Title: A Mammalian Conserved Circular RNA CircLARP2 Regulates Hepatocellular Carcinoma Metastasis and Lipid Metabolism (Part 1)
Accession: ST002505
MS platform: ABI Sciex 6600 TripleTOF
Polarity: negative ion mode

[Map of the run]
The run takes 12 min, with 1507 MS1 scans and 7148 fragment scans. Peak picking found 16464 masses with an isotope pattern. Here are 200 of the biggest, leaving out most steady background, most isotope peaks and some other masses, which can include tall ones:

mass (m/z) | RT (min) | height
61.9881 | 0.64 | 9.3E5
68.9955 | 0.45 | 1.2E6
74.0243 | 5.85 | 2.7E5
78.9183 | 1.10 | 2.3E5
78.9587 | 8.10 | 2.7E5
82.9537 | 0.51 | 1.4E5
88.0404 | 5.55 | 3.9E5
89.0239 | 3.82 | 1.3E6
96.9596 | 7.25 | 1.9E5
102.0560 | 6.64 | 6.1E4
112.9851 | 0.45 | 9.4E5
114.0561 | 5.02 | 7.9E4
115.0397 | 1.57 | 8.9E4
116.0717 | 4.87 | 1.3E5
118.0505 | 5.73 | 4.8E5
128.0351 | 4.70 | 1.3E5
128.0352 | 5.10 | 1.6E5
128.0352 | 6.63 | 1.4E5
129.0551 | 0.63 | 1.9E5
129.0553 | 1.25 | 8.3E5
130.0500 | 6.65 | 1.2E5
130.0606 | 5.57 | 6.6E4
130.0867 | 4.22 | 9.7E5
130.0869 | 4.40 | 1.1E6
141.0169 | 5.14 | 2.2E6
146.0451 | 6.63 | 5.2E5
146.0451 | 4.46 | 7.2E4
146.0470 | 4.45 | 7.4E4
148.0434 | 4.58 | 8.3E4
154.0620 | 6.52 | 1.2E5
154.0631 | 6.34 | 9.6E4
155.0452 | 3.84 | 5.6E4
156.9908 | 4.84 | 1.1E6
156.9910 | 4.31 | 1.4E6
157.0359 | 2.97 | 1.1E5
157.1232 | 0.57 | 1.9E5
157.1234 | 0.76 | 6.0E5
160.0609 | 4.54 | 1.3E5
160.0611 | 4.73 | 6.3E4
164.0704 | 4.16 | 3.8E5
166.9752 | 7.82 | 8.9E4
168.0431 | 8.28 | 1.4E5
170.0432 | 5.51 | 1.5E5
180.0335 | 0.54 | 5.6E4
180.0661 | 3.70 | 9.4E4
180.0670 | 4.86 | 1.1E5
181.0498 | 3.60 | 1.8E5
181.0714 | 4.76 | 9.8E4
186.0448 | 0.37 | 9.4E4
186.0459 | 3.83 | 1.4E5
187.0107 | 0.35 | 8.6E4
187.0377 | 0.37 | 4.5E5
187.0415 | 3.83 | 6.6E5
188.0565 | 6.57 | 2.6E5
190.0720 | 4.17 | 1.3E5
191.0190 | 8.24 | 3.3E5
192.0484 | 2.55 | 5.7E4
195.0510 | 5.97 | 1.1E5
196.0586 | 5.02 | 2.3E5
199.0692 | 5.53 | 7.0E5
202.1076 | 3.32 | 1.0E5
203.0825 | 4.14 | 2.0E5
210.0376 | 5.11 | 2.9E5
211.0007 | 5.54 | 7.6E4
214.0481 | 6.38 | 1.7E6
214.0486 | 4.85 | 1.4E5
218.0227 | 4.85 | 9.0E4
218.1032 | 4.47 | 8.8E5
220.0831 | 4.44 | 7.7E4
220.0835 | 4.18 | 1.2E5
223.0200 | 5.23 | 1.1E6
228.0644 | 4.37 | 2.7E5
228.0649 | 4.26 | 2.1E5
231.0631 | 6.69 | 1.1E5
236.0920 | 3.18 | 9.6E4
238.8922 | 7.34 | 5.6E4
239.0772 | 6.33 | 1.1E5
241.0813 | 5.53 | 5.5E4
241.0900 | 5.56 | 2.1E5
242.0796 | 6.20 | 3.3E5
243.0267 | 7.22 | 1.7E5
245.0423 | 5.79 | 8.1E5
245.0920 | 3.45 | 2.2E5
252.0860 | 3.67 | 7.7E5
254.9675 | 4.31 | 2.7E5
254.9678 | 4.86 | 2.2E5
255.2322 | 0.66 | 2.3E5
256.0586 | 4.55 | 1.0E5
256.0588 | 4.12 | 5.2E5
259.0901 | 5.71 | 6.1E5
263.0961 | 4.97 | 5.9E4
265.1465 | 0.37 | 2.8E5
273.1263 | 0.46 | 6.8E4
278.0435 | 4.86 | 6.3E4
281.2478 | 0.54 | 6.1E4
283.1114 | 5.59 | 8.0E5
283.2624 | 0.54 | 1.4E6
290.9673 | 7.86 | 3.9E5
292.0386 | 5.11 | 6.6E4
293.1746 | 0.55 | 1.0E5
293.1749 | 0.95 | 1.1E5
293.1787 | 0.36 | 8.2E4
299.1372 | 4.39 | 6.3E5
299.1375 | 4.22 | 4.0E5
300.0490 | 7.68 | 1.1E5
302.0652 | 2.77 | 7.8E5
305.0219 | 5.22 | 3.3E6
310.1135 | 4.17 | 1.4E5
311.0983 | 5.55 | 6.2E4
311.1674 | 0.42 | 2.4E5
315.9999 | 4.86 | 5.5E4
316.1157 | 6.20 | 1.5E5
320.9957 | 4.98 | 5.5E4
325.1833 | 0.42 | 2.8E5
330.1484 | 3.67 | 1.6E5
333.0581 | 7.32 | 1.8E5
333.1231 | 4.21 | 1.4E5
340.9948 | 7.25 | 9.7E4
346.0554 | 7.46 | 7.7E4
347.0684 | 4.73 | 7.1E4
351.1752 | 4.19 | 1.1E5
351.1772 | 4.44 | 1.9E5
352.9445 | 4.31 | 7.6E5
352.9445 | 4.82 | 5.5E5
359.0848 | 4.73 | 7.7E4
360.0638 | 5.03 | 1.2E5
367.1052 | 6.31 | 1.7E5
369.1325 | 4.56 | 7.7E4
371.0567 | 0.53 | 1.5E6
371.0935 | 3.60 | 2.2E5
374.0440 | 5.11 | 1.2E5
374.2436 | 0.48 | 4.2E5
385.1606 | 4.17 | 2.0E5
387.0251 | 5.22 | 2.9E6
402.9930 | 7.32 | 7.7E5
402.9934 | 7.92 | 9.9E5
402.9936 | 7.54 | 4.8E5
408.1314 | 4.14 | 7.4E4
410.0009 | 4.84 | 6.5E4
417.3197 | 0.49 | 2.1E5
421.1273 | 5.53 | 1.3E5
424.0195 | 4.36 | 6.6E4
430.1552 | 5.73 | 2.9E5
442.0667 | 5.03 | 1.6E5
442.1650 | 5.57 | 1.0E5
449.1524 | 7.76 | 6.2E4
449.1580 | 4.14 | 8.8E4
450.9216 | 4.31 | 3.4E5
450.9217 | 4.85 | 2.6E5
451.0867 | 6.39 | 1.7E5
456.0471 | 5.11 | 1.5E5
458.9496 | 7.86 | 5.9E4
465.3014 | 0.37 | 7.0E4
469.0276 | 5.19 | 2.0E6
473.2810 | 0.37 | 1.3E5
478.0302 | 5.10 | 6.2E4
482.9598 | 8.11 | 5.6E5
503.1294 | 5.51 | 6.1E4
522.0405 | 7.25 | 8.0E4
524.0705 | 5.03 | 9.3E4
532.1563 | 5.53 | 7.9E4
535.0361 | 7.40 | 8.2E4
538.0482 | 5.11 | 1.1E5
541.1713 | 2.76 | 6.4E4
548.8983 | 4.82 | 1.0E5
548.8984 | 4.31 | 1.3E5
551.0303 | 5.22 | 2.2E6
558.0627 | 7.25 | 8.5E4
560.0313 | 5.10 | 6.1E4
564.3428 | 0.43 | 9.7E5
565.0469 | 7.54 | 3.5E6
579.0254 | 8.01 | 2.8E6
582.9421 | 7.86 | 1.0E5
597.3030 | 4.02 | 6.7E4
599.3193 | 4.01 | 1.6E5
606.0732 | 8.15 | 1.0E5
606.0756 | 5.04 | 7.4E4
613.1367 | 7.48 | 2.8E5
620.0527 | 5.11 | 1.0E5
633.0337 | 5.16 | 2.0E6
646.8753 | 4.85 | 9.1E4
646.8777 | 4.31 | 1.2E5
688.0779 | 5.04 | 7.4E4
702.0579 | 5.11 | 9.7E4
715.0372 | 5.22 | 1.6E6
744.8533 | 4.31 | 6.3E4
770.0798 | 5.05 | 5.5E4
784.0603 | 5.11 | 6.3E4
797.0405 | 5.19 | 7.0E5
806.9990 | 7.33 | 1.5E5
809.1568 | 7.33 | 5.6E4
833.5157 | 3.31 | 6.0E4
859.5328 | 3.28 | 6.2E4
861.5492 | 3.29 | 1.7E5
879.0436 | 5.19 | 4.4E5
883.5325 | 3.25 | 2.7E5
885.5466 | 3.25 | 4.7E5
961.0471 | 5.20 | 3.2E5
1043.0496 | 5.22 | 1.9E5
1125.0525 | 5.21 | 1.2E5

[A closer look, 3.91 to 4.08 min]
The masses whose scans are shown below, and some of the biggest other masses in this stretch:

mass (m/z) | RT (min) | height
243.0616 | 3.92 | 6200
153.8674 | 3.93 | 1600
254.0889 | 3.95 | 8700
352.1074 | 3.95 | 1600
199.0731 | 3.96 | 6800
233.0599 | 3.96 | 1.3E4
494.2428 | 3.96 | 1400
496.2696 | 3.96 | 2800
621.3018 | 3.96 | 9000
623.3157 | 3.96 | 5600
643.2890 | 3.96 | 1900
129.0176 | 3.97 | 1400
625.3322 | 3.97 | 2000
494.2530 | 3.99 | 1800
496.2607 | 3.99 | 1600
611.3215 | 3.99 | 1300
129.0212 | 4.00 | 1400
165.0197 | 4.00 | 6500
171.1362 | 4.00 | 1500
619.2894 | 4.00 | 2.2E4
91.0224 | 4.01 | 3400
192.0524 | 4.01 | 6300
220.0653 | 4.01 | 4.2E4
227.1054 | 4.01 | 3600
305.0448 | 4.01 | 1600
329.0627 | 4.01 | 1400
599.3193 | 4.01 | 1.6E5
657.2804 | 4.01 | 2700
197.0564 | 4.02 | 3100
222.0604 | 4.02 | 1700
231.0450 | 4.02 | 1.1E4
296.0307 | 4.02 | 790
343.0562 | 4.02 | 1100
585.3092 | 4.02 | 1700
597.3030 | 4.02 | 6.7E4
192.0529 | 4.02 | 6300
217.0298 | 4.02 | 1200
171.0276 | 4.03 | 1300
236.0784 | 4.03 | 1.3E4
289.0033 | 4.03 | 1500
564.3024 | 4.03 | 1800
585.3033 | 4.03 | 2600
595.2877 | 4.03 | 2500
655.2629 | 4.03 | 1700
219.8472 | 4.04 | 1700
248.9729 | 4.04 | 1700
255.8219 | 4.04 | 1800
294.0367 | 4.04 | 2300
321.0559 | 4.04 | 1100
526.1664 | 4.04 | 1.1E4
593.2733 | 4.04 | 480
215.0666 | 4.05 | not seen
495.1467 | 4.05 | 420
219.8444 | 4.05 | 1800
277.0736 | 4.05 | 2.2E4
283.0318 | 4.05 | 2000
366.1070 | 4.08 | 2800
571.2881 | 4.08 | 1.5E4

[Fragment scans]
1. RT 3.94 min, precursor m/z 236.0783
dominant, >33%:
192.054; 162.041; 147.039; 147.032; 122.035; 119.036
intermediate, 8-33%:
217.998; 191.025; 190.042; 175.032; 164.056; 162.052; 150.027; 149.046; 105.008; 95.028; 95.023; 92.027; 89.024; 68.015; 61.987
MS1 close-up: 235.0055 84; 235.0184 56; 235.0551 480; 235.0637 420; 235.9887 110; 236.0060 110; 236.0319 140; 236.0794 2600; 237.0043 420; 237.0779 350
The ion is C9H10N5O3-.
Peak formulas, by exact mass: m/z 68.015 C3H2NO- (loss of C6H8N4O2); m/z 89.024 C3H5O3- (loss of C6H5N5); m/z 119.036 C5H3N4- (loss of C4H7NO3); m/z 122.035 C5H4N3O- (loss of C4H6N2O2); m/z 162.041 C6H4N5O- (loss of C3H6O2); m/z 164.056 C6H6N5O- (loss of C3H4O2)

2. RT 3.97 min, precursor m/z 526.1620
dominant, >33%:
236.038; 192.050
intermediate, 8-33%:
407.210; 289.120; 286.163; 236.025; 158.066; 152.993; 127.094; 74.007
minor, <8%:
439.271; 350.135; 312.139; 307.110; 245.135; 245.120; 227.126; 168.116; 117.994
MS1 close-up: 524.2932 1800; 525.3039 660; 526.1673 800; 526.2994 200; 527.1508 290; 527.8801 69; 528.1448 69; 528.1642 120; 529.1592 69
Tentative composition C26H28N3O7S-. A better scan would help confirm this.
Peak formulas, by exact mass: m/z 74.007 C2H4NS-; m/z 236.038 C11H10NO3S-

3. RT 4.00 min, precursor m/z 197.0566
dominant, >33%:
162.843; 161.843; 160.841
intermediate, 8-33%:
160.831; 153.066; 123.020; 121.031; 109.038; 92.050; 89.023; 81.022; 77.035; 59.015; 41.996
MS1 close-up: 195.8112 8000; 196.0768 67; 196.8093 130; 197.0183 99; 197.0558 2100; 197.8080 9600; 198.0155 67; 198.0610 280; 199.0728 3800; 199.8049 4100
Tentative composition C8H9N2O4-. Some main peaks are unassigned, so the spectrum may be mixed.

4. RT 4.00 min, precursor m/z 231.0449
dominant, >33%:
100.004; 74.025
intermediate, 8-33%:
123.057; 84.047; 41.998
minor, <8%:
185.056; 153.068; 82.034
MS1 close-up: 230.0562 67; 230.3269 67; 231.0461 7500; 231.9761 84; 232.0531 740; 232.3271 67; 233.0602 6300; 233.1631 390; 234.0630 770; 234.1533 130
Likely formula C8H12N2O4S ([M-H]-, ion C8H11N2O4S-). Class: Carboxylic acids and derivatives.
Peak formulas, by exact mass: m/z 41.998 CNO- (loss of C7H11NO3S); m/z 74.025 C2H4NO2- (loss of C6H7NO2S); m/z 84.047 C4H6NO- (loss of C4H5NO3S); m/z 100.004 C3H2NO3- (loss of C5H9NOS); m/z 123.057 C6H7N2O- (loss of C2H4O3S); m/z 153.068 C7H9N2O2- (loss of CH2O2S); m/z 185.056 C7H9N2O4- (loss of CH2S)

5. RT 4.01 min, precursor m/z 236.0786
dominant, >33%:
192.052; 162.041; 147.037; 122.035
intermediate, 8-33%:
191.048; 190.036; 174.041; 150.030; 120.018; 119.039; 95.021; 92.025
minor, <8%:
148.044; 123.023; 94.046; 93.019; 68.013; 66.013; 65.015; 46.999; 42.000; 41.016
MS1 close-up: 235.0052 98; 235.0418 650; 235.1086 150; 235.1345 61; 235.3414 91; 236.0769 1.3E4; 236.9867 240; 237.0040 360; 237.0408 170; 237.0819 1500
The ion is C9H10N5O3-. Class: Pteridines and derivatives. A better scan would help confirm this.
Peak formulas, by exact mass: m/z 42.000 CNO- (loss of C8H10N4O2); m/z 65.015 C3HN2- (loss of C6H9N3O3); m/z 92.025 C4H2N3- (loss of C5H8N2O3); m/z 122.035 C5H4N3O- (loss of C4H6N2O2); m/z 150.030 C6H4N3O2- (loss of C3H6N2O); m/z 162.041 C6H4N5O- (loss of C3H6O2); m/z 174.041 C7H4N5O- (loss of C2H6O2); m/z 190.036 C7H4N5O2- (loss of C2H6O); m/z 192.052 C7H6N5O2- (loss of C2H4O)

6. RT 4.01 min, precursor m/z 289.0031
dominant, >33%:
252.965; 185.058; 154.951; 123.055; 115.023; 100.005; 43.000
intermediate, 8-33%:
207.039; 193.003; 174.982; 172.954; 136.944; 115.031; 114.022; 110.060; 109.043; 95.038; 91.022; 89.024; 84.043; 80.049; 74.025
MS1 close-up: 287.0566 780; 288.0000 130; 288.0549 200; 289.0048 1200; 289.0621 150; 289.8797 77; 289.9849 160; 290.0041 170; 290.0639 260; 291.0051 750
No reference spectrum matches. Formula: undetermined. By mass alone: 89.024 C3H5O3-, 74.025 C2H4NO2-.

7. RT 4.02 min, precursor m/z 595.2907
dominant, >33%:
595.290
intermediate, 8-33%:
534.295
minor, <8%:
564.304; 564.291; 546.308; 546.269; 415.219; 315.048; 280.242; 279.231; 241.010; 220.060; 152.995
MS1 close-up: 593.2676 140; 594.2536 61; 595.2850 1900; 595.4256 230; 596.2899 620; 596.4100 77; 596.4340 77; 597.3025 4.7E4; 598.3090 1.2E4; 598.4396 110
LPI 18:2, C27H49O12P, [M-H]-; lysophosphatidylinositol by its class-specific fragments. Double-bond position and branching are not determined.
Peak formulas, by exact mass: m/z 152.995 C3H6O5P-; m/z 241.010 C6H10O8P-; m/z 279.231 C18H31O2-; m/z 595.290 C27H48O12P- (precursor)

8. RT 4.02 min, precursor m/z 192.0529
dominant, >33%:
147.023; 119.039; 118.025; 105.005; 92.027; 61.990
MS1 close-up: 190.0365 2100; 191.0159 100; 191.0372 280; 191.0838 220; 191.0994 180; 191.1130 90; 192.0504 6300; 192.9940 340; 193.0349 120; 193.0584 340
The ion is C7H6N5O2-. A better scan would help confirm this. Some main peaks are unassigned, so the spectrum may be mixed.

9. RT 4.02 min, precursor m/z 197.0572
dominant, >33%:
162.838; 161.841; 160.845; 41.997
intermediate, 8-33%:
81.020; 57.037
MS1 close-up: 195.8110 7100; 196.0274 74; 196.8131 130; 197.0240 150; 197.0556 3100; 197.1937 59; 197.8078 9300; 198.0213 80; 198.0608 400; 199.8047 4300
Tentative composition C8H9N2O4-. A better scan would help confirm this. Some main peaks are unassigned, so the spectrum may be mixed.

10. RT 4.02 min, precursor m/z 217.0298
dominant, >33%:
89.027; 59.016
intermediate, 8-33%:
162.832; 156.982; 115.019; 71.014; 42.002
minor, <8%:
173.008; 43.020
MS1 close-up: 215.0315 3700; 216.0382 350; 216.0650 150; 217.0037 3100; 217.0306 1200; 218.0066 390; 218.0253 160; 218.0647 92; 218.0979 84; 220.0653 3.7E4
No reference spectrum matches. Formula: undetermined. By mass alone: 71.014 C3H3O2-, 43.020 C2H3O-. The spectrum may be mixed.

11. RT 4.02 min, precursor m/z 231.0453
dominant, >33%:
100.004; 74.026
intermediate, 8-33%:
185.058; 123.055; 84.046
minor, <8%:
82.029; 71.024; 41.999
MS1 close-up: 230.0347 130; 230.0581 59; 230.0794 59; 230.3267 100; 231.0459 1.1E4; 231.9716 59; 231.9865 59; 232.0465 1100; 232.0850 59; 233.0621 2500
Likely formula C8H12N2O4S ([M-H]-, ion C8H11N2O4S-). Class: Carboxylic acids and derivatives.
Peak formulas, by exact mass: m/z 41.999 CNO- (loss of C7H11NO3S); m/z 71.024 C2H3N2O- (loss of C6H8O3S); m/z 74.026 C2H4NO2- (loss of C6H7NO2S); m/z 82.029 C4H4NO- (loss of C4H7NO3S); m/z 84.046 C4H6NO- (loss of C4H5NO3S); m/z 100.004 C3H2NO3- (loss of C5H9NOS); m/z 123.055 C6H7N2O- (loss of C2H4O3S); m/z 185.058 C7H9N2O4- (loss of CH2S)

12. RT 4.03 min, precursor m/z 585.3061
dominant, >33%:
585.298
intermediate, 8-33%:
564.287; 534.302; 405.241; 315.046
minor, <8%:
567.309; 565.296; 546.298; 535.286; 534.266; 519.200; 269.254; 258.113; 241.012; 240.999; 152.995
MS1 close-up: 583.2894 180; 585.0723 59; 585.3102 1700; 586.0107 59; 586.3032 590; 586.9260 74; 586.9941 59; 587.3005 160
A weak lead: LPI 17:0, C26H51O12P, [M-H]-.

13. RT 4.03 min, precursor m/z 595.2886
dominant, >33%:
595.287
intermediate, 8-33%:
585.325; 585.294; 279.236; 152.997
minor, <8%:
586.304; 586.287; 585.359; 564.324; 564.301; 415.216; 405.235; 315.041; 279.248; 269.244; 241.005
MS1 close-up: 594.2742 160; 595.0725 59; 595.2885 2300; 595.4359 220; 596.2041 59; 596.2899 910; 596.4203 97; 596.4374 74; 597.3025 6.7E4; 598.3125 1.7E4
The ion is C27H48O12P-.

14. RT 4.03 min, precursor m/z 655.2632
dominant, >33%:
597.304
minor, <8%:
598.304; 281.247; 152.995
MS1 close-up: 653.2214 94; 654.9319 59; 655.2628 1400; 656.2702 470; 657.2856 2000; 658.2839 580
Tentative composition C29H49ClO12P-. This ion alone may not settle the call. Some main peaks are unassigned, so the spectrum may be mixed.

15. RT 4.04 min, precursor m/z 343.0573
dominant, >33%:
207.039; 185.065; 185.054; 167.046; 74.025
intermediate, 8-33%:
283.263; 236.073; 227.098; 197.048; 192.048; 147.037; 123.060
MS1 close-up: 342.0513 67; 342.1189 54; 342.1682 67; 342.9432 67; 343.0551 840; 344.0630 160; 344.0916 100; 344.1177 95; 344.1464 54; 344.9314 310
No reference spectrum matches. Ranked ion formulas (unconfirmed): C17H12FN2O3S-, score 0.11. By mass alone: 74.025 C2H4NO2-.

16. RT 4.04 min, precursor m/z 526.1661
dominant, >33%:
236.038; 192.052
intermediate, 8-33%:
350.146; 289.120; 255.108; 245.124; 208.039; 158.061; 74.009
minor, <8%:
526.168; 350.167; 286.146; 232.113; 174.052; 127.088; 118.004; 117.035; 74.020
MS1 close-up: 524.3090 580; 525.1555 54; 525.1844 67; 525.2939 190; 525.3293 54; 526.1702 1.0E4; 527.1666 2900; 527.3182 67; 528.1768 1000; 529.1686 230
Likely formula C26H29N3O7S ([M-H]-, ion C26H28N3O7S-). Class: Peptidomimetics.
Ranked candidates for C26H29N3O7S [M-H]-: CC1(C)SC(C(NC(=O)Cc2ccccc2)C(=O)O)N(C(=O)CNC(=O)Cc2ccccc2)C1C(=O)O 26%; not listed 74%
Peak formulas, by exact mass: m/z 117.035 C8H5O-; m/z 127.088 C6H11N2O-; m/z 158.061 C10H8NO-; m/z 174.052 C5H8N3O4-; m/z 192.052 C6H10NO6-; m/z 236.038 C11H10NO3S-; m/z 526.168 C26H28N3O7S- (precursor)

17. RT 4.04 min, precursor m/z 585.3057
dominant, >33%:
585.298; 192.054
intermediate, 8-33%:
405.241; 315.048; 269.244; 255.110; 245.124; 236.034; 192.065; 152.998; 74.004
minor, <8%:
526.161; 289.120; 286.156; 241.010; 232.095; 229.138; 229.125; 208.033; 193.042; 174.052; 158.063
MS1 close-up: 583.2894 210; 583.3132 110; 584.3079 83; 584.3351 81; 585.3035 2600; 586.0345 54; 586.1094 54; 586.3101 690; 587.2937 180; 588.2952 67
A weak lead: LPI 17:0, C26H51O12P, [M-H]-.
Peak formulas, by exact mass: m/z 229.125 C15H17O2-; m/z 241.010 C6H10O8P-; m/z 255.110 C9H19O8-; m/z 405.241 C20H38O6P- (loss of C6H12O6); m/z 585.298 C26H50O12P- (precursor)

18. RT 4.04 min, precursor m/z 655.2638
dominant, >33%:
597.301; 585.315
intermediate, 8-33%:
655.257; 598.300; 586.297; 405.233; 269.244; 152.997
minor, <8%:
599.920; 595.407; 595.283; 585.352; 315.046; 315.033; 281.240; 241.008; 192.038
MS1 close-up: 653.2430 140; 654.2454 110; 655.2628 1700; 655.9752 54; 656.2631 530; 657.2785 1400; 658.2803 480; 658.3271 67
Tentative composition C29H49ClO12P-. This ion alone may not settle the call. Some main peaks are unassigned, so the spectrum may be mixed.

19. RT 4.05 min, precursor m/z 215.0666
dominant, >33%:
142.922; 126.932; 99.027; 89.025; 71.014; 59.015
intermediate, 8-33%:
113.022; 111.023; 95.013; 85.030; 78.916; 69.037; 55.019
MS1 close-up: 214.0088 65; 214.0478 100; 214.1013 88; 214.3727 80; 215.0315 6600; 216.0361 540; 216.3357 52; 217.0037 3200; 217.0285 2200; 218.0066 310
Tentative composition C8H11N2O5-. This ion alone may not settle the call.
Peak formulas, by exact mass: m/z 55.019 C3H3O- (loss of C5H8N2O4); m/z 59.015 C2H3O2- (loss of C6H8N2O3); m/z 71.014 C3H3O2- (loss of C5H8N2O3); m/z 85.030 C4H5O2- (loss of C4H6N2O3); m/z 89.025 C3H5O3- (loss of C5H6N2O2); m/z 95.013 C5H3O2- (loss of C3H8N2O3)

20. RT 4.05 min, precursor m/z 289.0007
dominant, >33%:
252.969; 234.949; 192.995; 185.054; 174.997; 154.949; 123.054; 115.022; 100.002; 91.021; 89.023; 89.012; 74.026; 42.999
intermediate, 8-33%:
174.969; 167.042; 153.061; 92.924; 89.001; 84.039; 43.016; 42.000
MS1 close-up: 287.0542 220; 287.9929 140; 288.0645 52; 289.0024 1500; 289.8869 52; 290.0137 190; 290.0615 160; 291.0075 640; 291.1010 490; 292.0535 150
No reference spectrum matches. Formula: undetermined. By mass alone: 89.023 C3H5O3-, 74.026 C2H4NO2-.

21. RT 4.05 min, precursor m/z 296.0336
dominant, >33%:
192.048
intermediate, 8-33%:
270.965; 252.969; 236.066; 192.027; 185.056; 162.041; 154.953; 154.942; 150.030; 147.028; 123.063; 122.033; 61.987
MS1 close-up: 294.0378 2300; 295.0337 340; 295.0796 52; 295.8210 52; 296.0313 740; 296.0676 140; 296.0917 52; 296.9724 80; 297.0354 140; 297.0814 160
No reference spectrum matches. Ranked ion formulas (unconfirmed): C11H10N3O5S-, score 0.33.

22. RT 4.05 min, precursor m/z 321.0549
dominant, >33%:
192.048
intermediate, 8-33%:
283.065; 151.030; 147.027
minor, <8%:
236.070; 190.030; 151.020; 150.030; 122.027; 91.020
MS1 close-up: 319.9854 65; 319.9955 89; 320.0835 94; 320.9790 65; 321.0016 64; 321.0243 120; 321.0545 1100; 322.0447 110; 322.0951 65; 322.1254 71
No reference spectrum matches. Ranked ion formulas (unconfirmed): C14H13N2O5S-, score 0.56. Under C14H13N2O5S-: assigned product ions: 192.048 C10H10NOS-, 147.027 C9H7S-.

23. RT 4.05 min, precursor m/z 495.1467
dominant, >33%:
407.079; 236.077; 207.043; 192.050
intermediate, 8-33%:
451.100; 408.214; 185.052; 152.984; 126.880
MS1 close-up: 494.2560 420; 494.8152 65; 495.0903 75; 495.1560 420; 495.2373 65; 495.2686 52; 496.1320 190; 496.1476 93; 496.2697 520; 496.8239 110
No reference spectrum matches. Ranked ion formulas (unconfirmed): C18H27N2O14-, score 0.15.

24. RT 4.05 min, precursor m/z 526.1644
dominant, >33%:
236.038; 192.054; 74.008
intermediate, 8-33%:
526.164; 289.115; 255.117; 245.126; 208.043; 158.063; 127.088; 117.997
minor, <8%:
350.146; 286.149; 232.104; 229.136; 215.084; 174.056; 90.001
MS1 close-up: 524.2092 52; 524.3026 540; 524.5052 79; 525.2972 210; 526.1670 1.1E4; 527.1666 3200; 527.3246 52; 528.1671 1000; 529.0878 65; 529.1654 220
The ion is C26H28N3O7S-. Class: Peptidomimetics.
Peak formulas, by exact mass: m/z 74.008 C2H4NS-; m/z 90.001 C2H4NOS-; m/z 117.997 C3H4NO2S-; m/z 127.088 C6H11N2O-; m/z 158.063 C10H8NO-; m/z 174.056 C10H8NO2-; m/z 208.043 C10H10NO2S-; m/z 236.038 C11H10NO3S-; m/z 526.164 C26H28N3O7S- (precursor)

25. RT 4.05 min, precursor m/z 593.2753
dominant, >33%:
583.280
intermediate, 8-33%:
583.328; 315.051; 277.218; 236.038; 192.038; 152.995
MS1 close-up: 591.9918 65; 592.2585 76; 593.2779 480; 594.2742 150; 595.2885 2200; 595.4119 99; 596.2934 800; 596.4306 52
Tentative composition C25H47NaO12P-. This ion alone may not settle the call.

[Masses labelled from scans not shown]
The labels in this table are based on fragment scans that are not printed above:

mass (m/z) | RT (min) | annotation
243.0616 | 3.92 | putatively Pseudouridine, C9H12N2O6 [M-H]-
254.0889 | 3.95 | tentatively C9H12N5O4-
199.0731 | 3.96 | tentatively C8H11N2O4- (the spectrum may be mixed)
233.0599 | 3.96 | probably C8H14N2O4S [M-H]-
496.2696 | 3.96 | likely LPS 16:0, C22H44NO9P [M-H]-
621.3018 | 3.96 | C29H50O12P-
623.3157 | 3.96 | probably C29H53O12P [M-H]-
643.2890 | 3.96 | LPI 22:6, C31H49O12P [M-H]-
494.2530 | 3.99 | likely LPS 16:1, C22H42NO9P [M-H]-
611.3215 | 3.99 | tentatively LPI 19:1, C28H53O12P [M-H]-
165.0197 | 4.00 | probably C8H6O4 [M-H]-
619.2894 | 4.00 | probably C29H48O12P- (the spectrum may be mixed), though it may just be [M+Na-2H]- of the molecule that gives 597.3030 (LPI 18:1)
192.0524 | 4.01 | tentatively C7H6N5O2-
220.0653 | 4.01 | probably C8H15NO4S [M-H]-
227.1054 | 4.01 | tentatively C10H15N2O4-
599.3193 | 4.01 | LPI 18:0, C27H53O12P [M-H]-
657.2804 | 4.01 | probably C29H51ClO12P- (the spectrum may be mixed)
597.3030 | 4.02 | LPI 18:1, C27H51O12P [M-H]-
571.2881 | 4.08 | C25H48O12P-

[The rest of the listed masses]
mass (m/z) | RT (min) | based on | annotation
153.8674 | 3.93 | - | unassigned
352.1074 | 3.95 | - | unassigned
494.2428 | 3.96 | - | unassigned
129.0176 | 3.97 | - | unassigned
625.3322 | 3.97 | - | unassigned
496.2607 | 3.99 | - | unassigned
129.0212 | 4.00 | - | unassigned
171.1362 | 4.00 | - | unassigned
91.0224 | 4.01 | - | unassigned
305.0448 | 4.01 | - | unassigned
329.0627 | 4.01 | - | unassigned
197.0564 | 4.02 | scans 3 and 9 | tentatively C8H9N2O4- (the spectrum may be mixed)
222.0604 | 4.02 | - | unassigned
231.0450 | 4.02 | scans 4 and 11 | probably C8H12N2O4S [M-H]-
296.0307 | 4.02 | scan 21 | unassigned
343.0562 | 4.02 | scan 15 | unassigned
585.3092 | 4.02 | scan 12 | tentatively LPI 17:0, C26H51O12P [M-H]-
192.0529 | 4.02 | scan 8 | probably C7H6N5O2- (the spectrum may be mixed)
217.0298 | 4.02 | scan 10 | unassigned
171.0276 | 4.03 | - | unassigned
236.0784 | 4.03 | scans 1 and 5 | C9H10N5O3-
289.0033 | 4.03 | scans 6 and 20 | unassigned
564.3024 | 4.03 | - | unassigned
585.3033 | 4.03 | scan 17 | tentatively LPI 17:0, C26H51O12P [M-H]-
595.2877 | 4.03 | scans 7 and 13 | LPI 18:2, C27H49O12P [M-H]-
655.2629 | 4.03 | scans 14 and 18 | tentatively C29H49ClO12P- (the spectrum may be mixed)
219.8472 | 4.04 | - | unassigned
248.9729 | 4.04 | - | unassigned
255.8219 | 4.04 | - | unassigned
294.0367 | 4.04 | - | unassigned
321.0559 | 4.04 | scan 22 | unassigned
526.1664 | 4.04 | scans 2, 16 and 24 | probably C26H29N3O7S [M-H]-
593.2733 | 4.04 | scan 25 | tentatively C25H47NaO12P-
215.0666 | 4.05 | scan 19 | tentatively C8H11N2O5- (not in the survey scan, so doubtful)
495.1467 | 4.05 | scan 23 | unassigned
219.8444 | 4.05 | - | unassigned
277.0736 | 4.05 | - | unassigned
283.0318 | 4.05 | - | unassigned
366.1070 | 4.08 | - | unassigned